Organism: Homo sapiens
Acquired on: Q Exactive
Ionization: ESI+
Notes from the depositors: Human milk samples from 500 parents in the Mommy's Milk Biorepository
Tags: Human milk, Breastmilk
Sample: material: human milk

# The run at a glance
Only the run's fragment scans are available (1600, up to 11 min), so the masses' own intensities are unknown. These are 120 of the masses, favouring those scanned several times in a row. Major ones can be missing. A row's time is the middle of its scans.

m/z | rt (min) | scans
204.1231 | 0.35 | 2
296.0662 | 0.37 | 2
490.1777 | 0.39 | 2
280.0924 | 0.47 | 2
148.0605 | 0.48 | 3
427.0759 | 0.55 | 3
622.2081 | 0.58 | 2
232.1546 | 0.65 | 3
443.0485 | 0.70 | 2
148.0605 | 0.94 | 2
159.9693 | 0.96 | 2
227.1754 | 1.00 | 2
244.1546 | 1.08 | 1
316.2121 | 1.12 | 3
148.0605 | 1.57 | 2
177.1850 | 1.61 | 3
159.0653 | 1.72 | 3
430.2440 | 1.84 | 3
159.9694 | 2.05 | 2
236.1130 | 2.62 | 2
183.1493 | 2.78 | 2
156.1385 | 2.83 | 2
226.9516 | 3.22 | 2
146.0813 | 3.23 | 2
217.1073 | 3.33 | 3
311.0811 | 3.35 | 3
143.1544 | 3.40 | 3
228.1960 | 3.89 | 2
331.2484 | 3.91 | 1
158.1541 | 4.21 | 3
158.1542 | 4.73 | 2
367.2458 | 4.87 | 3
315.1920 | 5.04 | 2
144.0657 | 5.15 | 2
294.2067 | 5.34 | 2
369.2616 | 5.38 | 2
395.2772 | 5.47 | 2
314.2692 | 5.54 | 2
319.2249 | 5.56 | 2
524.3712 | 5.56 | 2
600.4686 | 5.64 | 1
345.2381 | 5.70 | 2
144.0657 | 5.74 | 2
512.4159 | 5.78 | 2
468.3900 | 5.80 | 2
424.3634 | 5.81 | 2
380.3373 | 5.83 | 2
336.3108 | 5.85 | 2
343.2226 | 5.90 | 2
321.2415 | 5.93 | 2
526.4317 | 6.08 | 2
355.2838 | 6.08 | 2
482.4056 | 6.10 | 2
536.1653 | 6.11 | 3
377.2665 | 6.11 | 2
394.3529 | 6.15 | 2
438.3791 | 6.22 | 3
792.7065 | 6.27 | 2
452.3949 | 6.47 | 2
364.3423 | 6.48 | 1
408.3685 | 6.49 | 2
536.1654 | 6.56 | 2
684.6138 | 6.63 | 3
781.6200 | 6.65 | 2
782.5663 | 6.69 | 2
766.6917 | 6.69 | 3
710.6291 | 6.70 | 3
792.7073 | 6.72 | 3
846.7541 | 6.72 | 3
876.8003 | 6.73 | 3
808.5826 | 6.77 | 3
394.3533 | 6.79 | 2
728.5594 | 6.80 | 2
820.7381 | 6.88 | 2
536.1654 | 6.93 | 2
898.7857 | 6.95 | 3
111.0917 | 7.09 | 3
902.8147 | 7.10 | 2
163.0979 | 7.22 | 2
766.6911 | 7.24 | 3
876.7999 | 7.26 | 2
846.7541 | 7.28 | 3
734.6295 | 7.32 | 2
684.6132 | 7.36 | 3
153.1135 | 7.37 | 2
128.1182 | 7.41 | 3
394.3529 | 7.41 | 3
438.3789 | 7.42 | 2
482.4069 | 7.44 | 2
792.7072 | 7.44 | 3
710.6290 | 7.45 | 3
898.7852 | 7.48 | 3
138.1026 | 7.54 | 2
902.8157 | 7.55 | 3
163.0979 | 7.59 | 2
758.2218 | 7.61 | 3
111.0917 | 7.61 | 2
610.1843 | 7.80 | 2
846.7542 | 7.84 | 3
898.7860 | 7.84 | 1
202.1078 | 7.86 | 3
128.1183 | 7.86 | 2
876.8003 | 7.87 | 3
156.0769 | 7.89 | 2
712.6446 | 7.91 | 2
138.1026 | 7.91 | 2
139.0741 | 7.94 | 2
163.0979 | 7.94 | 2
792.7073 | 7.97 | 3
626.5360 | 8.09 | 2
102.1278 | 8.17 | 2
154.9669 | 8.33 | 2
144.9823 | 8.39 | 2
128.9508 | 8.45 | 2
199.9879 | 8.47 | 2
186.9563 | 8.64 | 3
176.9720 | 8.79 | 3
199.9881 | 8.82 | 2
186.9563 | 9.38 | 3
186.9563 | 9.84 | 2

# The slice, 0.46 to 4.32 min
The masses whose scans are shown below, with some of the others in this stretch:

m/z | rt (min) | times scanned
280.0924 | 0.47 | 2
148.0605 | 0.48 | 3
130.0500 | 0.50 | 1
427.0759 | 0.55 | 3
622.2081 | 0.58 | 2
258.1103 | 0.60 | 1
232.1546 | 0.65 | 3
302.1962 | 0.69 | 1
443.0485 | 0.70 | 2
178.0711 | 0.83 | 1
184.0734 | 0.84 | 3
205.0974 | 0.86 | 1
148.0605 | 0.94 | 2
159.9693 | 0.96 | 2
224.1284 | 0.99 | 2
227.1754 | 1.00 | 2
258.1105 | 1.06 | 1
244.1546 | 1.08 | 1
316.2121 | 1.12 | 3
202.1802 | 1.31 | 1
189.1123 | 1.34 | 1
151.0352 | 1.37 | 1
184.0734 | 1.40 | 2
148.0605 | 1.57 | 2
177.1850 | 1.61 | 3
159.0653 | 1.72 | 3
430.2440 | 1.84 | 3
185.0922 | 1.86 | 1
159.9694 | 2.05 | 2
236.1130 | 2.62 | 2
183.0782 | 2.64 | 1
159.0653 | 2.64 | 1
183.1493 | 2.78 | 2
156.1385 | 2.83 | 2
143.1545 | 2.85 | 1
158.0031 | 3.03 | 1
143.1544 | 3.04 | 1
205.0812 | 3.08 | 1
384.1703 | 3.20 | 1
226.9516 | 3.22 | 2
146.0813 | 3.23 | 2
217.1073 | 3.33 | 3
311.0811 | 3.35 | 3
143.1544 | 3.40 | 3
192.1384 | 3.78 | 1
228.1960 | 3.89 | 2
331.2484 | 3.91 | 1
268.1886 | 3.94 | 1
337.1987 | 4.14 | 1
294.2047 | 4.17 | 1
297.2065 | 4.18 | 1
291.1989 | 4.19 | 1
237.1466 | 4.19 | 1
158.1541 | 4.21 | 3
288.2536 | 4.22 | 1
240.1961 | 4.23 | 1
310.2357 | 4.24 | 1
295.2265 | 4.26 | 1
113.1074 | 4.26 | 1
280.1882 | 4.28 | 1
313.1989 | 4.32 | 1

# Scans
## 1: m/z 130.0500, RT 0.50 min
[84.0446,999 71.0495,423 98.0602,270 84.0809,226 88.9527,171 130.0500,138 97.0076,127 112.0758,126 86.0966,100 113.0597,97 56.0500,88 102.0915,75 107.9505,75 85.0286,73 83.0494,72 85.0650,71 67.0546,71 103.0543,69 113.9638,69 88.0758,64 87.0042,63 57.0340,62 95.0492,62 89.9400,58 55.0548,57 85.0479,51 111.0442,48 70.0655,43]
Ion C5H8NO3+, likely [M+H]+ of C5H7NO3; structure open.
Peak assignments: 55.0548 C4H7+ (CHNO3 lost); 56.0500 C3H6N+ (C2H2O3 lost); 57.0340 C3H5O+ (C2H3NO2 lost); 71.0495 C4H7O+ (CHNO2 lost); 84.0446 C4H6NO+ (CH2O2 lost); 85.0286 C4H5O2+ (CH3NO lost); 130.0500 C5H8NO3+ precursor

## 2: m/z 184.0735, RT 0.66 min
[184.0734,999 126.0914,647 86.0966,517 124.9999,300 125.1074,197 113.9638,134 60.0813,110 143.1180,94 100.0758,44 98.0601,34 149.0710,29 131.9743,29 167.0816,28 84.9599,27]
The ion is C5H15NO4P+.

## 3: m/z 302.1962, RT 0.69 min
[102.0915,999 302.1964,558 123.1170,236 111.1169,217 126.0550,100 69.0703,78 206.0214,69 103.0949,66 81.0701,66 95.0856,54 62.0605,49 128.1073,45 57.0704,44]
Ion C15H28NO5+, likely [M+H]+ of C15H27NO5; structure open.
Chance of each structure for C15H27NO5 [M+H]+: CC1(C)CC(OC(=O)CCC(=O)O)CC(C)(C)N1CCO 0.34; CCON1C(C)(C)CC(OC(=O)CCC(=O)O)CC1(C)C 0.04; none of these 0.62
Peak assignments: 57.0704 C4H9+; 62.0605 C2H8NO+; 69.0703 C5H9+; 81.0701 C6H9+; 95.0856 C7H11+; 102.0915 C5H12NO+; 111.1169 C8H15+; 123.1170 C9H15+; 126.0550 C6H8NO2+; 128.1073 C7H14NO+; 302.1964 C15H28NO5+ precursor

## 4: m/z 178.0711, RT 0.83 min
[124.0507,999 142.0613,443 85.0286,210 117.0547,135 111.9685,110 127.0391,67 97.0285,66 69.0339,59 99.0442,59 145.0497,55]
Tentative composition C6H12NO5+. This scan alone may not settle the call. Some main peaks are unassigned, so the spectrum may be mixed.

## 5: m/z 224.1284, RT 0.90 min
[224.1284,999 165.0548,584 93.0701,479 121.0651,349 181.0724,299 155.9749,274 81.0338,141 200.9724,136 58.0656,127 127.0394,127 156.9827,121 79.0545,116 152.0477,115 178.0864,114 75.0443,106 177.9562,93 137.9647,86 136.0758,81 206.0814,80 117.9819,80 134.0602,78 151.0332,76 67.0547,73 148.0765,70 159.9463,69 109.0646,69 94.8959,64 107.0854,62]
Tentative composition C12H18NO3+.
Peak assignments: 58.0656 C3H8N+; 67.0547 C5H7+; 75.0443 C3H7O2+; 79.0545 C6H7+; 81.0338 C5H5O+; 93.0701 C7H9+; 107.0854 C8H11+; 109.0646 C7H9O+; 121.0651 C8H9O+; 127.0394 C6H7O3+ (C6H11N lost); 134.0602 C8H8NO+ (C4H10O2 lost); 136.0758 C8H10NO+ (C4H8O2 lost); 148.0765 C9H10NO+ (C3H8O2 lost); 152.0477 C8H8O3+•; 165.0548 C9H9O3+ (C3H9N lost); 178.0864 C10H12NO2+ (C2H6O lost); 224.1284 C12H18NO3+ precursor

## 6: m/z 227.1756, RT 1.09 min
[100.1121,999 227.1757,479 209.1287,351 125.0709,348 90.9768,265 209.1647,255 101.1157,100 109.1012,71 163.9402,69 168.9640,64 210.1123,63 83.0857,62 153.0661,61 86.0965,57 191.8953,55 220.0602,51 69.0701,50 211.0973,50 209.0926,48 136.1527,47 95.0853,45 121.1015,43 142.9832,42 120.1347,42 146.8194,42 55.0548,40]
Ion C12H23N2O2+, likely [M+H]+ of C12H22N2O2; structure open.
Chance of each structure for C12H22N2O2 [M+H]+: 1,8-diazacyclotetradecane-2,7-dione, O=C1CCCCC(=O)NCCCCCCN1 0.25; none of these 0.75
Peak assignments: 55.0548 C4H7+; 69.0701 C5H9+; 83.0857 C6H11+; 86.0965 C5H12N+; 95.0853 C7H11+; 100.1121 C6H14N+; 109.1012 C8H13+; 121.1015 C9H13+; 125.0709 C6H9N2O+; 209.1647 C12H21N2O+ (H2O lost); 227.1757 C12H23N2O2+ precursor

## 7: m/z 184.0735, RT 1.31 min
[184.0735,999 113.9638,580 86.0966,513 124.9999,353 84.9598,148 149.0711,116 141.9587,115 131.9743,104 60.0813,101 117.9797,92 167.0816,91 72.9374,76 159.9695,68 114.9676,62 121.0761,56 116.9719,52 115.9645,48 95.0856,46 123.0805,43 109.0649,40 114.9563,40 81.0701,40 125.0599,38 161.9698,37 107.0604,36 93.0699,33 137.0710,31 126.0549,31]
The ion is C5H15NO4P+.

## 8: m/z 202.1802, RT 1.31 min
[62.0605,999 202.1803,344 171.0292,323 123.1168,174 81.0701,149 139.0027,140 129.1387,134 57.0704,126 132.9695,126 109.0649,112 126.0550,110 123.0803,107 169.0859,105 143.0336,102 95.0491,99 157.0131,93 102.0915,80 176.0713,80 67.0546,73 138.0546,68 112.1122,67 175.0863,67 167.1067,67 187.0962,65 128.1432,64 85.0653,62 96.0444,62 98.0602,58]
The ion is C11H24NO2+. This scan alone may not settle the call.
Peak assignments: 57.0704 C4H9+; 67.0546 C5H7+; 81.0701 C6H9+; 85.0653 C5H9O+; 95.0491 C6H7O+; 109.0649 C7H9O+; 123.1168 C9H15+; 202.1803 C11H24NO2+ precursor

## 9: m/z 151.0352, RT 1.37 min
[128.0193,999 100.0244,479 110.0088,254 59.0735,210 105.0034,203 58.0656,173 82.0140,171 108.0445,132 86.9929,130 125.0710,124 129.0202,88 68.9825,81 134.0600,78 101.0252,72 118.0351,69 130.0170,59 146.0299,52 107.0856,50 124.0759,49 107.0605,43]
Probably not a sample metabolite as such: magnesium adduct ion, MgC5H7N2O2+. This scan alone may not settle the call.

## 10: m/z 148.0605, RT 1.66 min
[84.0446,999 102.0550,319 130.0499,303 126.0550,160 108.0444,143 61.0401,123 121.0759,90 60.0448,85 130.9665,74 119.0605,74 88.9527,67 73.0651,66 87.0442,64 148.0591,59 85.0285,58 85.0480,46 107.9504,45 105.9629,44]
Likely glutamic acid, NC(CCC(=O)O)C(=O)O (C5H9NO4, [M+H]+). Likely class: Carboxylic acids and derivatives.
Chance of each structure for C5H9NO4 [M+H]+: glutamic acid, NC(CCC(=O)O)C(=O)O 0.88; none of these 0.12
Peak assignments: 60.0448 C2H6NO+ (C3H4O3 lost); 73.0651 C4H9O+ (CHNO3 lost); 84.0446 C4H6NO+ (CH2O2 + H2O lost); 85.0285 C4H5O2+ (CH5NO2 lost); 87.0442 C4H7O2+ (CH3NO2 lost); 102.0550 C4H8NO2+ (CH2O2 lost); 130.0499 C5H8NO3+ (H2O lost); 148.0591 C5H10NO4+ precursor

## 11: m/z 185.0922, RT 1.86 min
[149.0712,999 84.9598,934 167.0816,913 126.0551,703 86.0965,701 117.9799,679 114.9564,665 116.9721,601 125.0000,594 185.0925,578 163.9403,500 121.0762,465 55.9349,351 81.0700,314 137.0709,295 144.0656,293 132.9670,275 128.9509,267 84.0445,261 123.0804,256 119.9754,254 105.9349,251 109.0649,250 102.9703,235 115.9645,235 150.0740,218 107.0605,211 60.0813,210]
The ion is C8H13N2O3+.

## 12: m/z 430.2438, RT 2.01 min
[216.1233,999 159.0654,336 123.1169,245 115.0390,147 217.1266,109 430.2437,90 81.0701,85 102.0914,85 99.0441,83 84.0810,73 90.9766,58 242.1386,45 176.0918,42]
Likely COC(=O)CCC(=O)OCCN1C(C)(C)CC(OC(=O)CCC(=O)OC)CC1(C)C (C21H35NO8, [M+H]+). Likely class: Carboxylic acids and derivatives.
Chance of each structure for C21H35NO8 [M+H]+: COC(=O)CCC(=O)OCCN1C(C)(C)CC(OC(=O)CCC(=O)OC)CC1(C)C 0.78; none of these 0.22
Peak assignments: 81.0701 C6H9+; 84.0810 C5H10N+ tetrahydropyridinium (piperidine type); 99.0441 C5H7O2+; 102.0914 C5H12NO+; 115.0390 C5H7O3+; 123.1169 C9H15+; 159.0654 C7H11O4+; 176.0918 C7H14NO4+; 216.1233 C10H18NO4+; 242.1386 C12H20NO4+; 430.2437 C21H36NO8+ precursor

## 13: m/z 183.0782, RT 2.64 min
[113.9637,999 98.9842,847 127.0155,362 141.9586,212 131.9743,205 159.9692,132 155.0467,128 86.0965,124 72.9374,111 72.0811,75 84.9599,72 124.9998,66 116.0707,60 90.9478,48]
Neutral losses: C2H4 to 155.0467, C4H8 to 127.0155. Fragments with one fitting formula: 116.0707 C5H10NO2+, 86.0965 C5H12N+, 72.0811 C4H10N+. No formula scored well. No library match.

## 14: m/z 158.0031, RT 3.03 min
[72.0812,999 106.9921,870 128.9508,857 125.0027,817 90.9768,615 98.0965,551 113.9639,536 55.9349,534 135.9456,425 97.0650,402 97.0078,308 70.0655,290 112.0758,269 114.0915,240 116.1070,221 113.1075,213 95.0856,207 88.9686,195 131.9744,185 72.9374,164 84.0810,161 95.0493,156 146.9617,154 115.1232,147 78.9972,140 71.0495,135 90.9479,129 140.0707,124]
No formula scored well. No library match.

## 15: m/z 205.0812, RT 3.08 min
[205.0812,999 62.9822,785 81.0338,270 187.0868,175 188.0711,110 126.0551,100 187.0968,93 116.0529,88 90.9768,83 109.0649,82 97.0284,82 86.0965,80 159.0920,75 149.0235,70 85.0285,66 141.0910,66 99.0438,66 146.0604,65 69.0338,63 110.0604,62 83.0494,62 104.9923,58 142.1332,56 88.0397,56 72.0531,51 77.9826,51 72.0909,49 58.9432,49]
Fragments with one fitting formula: 159.0920 C10H11N2+, 126.0551 C6H8NO2+, 99.0438 C5H7O2+, 97.0284 C5H5O2+, 88.0397 C3H6NO2+, 85.0285 C4H5O2+, 69.0338 C4H5O+. No formula scored well. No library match.

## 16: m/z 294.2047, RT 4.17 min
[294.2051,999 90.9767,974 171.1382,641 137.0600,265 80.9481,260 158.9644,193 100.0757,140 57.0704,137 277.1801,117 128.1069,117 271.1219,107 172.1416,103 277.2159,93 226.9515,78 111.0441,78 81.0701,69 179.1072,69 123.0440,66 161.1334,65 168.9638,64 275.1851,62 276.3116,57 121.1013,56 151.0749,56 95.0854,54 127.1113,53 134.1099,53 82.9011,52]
Tentative composition C15H29NNaO3+. Another ion of the same compound would help confirm this.

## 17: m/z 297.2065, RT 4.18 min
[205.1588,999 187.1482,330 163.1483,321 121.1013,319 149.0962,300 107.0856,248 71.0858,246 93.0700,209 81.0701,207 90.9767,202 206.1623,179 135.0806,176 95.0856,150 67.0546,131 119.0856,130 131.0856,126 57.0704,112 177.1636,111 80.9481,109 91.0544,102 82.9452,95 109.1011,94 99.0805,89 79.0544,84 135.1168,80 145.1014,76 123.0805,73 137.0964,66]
Ion C17H29O4+, likely [M+H]+ of C17H28O4; structure open.
Peak assignments: 57.0704 C4H9+; 67.0546 C5H7+; 71.0858 C5H11+; 79.0544 C6H7+; 81.0701 C6H9+; 91.0544 C7H7+; 93.0700 C7H9+; 95.0856 C7H11+; 99.0805 C6H11O+; 107.0856 C8H11+; 109.1011 C8H13+; 119.0856 C9H11+; 121.1013 C9H13+; 123.0805 C8H11O+; 131.0856 C10H11+; 135.0806 C9H11O+; 135.1168 C10H15+; 137.0964 C9H13O+; 145.1014 C11H13+; 149.0962 C10H13O+; 163.1483 C12H19+; 177.1636 C13H21+; 187.1482 C14H19+; 205.1588 C14H21O+ (C3H8O3 lost)

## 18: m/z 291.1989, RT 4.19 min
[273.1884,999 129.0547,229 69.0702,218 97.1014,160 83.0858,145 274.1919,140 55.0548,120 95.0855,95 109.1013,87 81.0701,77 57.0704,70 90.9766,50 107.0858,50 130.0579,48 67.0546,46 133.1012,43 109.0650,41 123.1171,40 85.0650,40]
Ion C15H31O3S+, likely [M+H]+ of C15H30O3S; structure open.
Peak assignments: 55.0548 C4H7+; 57.0704 C4H9+; 67.0546 C5H7+; 69.0702 C5H9+; 81.0701 C6H9+; 83.0858 C6H11+; 85.0650 C5H9O+; 95.0855 C7H11+; 97.1014 C7H13+; 107.0858 C8H11+; 109.0650 C7H9O+; 109.1013 C8H13+; 123.1171 C9H15+; 129.0547 C6H9O3+; 133.1012 C10H13+; 273.1884 C15H29O2S+ (H2O lost)

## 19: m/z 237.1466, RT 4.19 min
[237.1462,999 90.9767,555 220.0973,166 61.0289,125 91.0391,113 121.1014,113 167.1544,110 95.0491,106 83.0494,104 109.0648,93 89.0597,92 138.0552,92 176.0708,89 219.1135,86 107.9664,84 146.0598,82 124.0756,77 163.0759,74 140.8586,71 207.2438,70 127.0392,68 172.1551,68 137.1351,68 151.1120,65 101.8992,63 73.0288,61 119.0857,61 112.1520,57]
Fragments with one fitting formula: 167.1544 C10H19N2+, 109.0648 C7H9O+, 95.0491 C6H7O+, 91.0391 C3H7O3+, 89.0597 C4H9O2+, 83.0494 C5H7O+, 73.0288 C3H5O2+, 61.0289 C2H5O2+. Often a marker: 89.0597 (polyethylene glycol unit); isomers are possible. No formula scored well. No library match.

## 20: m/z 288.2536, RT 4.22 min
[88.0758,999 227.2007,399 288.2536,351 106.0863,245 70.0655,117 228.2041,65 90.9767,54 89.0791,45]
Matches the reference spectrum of Lauryl diethanolamide. Formula C16H33NO3, ion [M+H]+, structure CCCCCCCCCCCC(=O)N(CCO)CCO. Chain isomers are possible. (Lipids and lipid-like molecules > Fatty Acyls).
Peak assignments: 70.0655 C4H8N+; 88.0758 C4H10NO+; 106.0863 C4H12NO2+; 227.2007 C14H27O2+ (C2H7NO lost); 288.2536 C16H34NO3+ precursor

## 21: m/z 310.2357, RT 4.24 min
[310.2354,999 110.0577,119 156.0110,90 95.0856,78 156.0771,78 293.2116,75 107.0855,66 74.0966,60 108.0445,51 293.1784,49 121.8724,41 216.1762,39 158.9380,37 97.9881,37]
Comes out with scan 20, and together they fit one molecule, C16H33NO3, as [M+H]+ there and [M+Na]+ here. The ion is then C16H33NNaO3+.

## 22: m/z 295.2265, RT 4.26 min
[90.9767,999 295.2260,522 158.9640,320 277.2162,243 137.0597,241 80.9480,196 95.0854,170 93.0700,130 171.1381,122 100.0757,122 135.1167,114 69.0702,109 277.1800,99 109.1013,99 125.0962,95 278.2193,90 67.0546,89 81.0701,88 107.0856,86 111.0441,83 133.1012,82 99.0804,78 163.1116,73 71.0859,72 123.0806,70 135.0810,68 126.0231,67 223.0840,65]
Ion C18H31O3+, likely [M+H]+ of C18H30O3; structure open.

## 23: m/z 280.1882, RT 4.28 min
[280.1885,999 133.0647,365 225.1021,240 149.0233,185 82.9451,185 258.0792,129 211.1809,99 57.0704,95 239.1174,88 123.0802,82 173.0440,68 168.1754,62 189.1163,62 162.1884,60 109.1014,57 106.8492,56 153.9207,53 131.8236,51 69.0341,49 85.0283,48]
The ion is C14H27NNaO3+. Another ion of the same compound would help confirm this.

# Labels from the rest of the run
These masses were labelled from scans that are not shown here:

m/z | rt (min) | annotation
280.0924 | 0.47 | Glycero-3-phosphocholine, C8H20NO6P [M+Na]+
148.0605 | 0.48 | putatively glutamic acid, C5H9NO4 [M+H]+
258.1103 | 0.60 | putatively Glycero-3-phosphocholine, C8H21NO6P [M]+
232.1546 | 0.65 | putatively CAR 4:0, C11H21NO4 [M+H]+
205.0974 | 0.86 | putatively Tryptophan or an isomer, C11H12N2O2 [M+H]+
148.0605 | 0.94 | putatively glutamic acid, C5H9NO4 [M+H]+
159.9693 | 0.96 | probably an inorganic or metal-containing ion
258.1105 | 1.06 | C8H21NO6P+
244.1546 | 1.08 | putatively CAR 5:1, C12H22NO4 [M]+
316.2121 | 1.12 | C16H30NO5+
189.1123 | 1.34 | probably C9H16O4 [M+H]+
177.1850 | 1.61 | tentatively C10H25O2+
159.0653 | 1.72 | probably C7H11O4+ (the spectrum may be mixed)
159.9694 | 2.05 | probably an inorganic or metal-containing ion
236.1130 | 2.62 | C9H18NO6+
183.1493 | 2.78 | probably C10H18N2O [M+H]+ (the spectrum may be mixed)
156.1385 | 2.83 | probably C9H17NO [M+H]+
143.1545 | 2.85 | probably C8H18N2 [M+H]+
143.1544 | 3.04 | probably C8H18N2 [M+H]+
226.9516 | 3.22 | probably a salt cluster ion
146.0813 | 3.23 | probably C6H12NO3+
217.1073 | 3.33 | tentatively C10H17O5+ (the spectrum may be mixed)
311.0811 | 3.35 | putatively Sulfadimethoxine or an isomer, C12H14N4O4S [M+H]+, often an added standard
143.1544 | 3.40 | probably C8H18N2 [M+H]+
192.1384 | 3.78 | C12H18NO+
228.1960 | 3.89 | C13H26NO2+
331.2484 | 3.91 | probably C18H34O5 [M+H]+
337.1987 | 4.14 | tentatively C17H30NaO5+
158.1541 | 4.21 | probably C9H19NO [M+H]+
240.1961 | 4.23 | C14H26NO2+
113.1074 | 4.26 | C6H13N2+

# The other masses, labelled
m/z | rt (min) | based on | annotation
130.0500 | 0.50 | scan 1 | probably C5H7NO3 [M+H]+
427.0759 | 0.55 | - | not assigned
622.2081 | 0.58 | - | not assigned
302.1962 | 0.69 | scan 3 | probably C15H27NO5 [M+H]+
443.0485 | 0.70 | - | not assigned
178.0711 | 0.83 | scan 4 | tentatively C6H12NO5+ (the spectrum may be mixed)
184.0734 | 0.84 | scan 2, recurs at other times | probably C5H15NO4P+ (perhaps background, or a peak's tail)
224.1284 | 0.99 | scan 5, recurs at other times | tentatively C12H18NO3+ (perhaps background, or a peak's tail)
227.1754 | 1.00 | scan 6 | probably C12H22N2O2 [M+H]+
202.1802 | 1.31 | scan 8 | probably C11H24NO2+
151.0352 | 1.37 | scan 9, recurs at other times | probably a magnesium adduct ion (perhaps background, or a peak's tail)
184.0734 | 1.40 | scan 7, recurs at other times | probably C5H15NO4P+ (perhaps background, or a peak's tail)
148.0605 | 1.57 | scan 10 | likely glutamic acid, C5H9NO4 [M+H]+
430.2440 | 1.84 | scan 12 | likely COC(=O)CCC(=O)OCCN1C(C)(C)CC(OC(=O)CCC(=O)OC)CC1(C)C, C21H35NO8 [M+H]+, usually a lab contaminant
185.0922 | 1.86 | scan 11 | probably C8H13N2O3+
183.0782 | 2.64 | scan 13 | not assigned
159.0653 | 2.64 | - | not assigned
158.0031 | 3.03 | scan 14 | not assigned
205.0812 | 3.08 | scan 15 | not assigned
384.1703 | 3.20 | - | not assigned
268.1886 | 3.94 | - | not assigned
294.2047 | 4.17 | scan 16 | tentatively C15H29NNaO3+
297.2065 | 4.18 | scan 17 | probably C17H28O4 [M+H]+
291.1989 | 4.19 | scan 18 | probably C15H30O3S [M+H]+
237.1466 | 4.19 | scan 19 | not assigned
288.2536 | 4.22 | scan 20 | putatively Lauryl diethanolamide or an isomer, C16H33NO3 [M+H]+, usually a lab contaminant
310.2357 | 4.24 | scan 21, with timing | probably [M+Na]+ of the molecule that gives 288.2536 (putatively Lauryl diethanolamide or an isomer), usually a lab contaminant
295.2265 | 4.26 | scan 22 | probably C18H30O3 [M+H]+
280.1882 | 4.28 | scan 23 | probably C14H27NNaO3+
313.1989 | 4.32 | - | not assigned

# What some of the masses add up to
- At 4.22 min, 2 masses probably come from one molecule, putatively Lauryl diethanolamide or an isomer (C16H33NO3), usually a lab contaminant: 288.2536 [M+H]+ and 310.2357 [M+Na]+.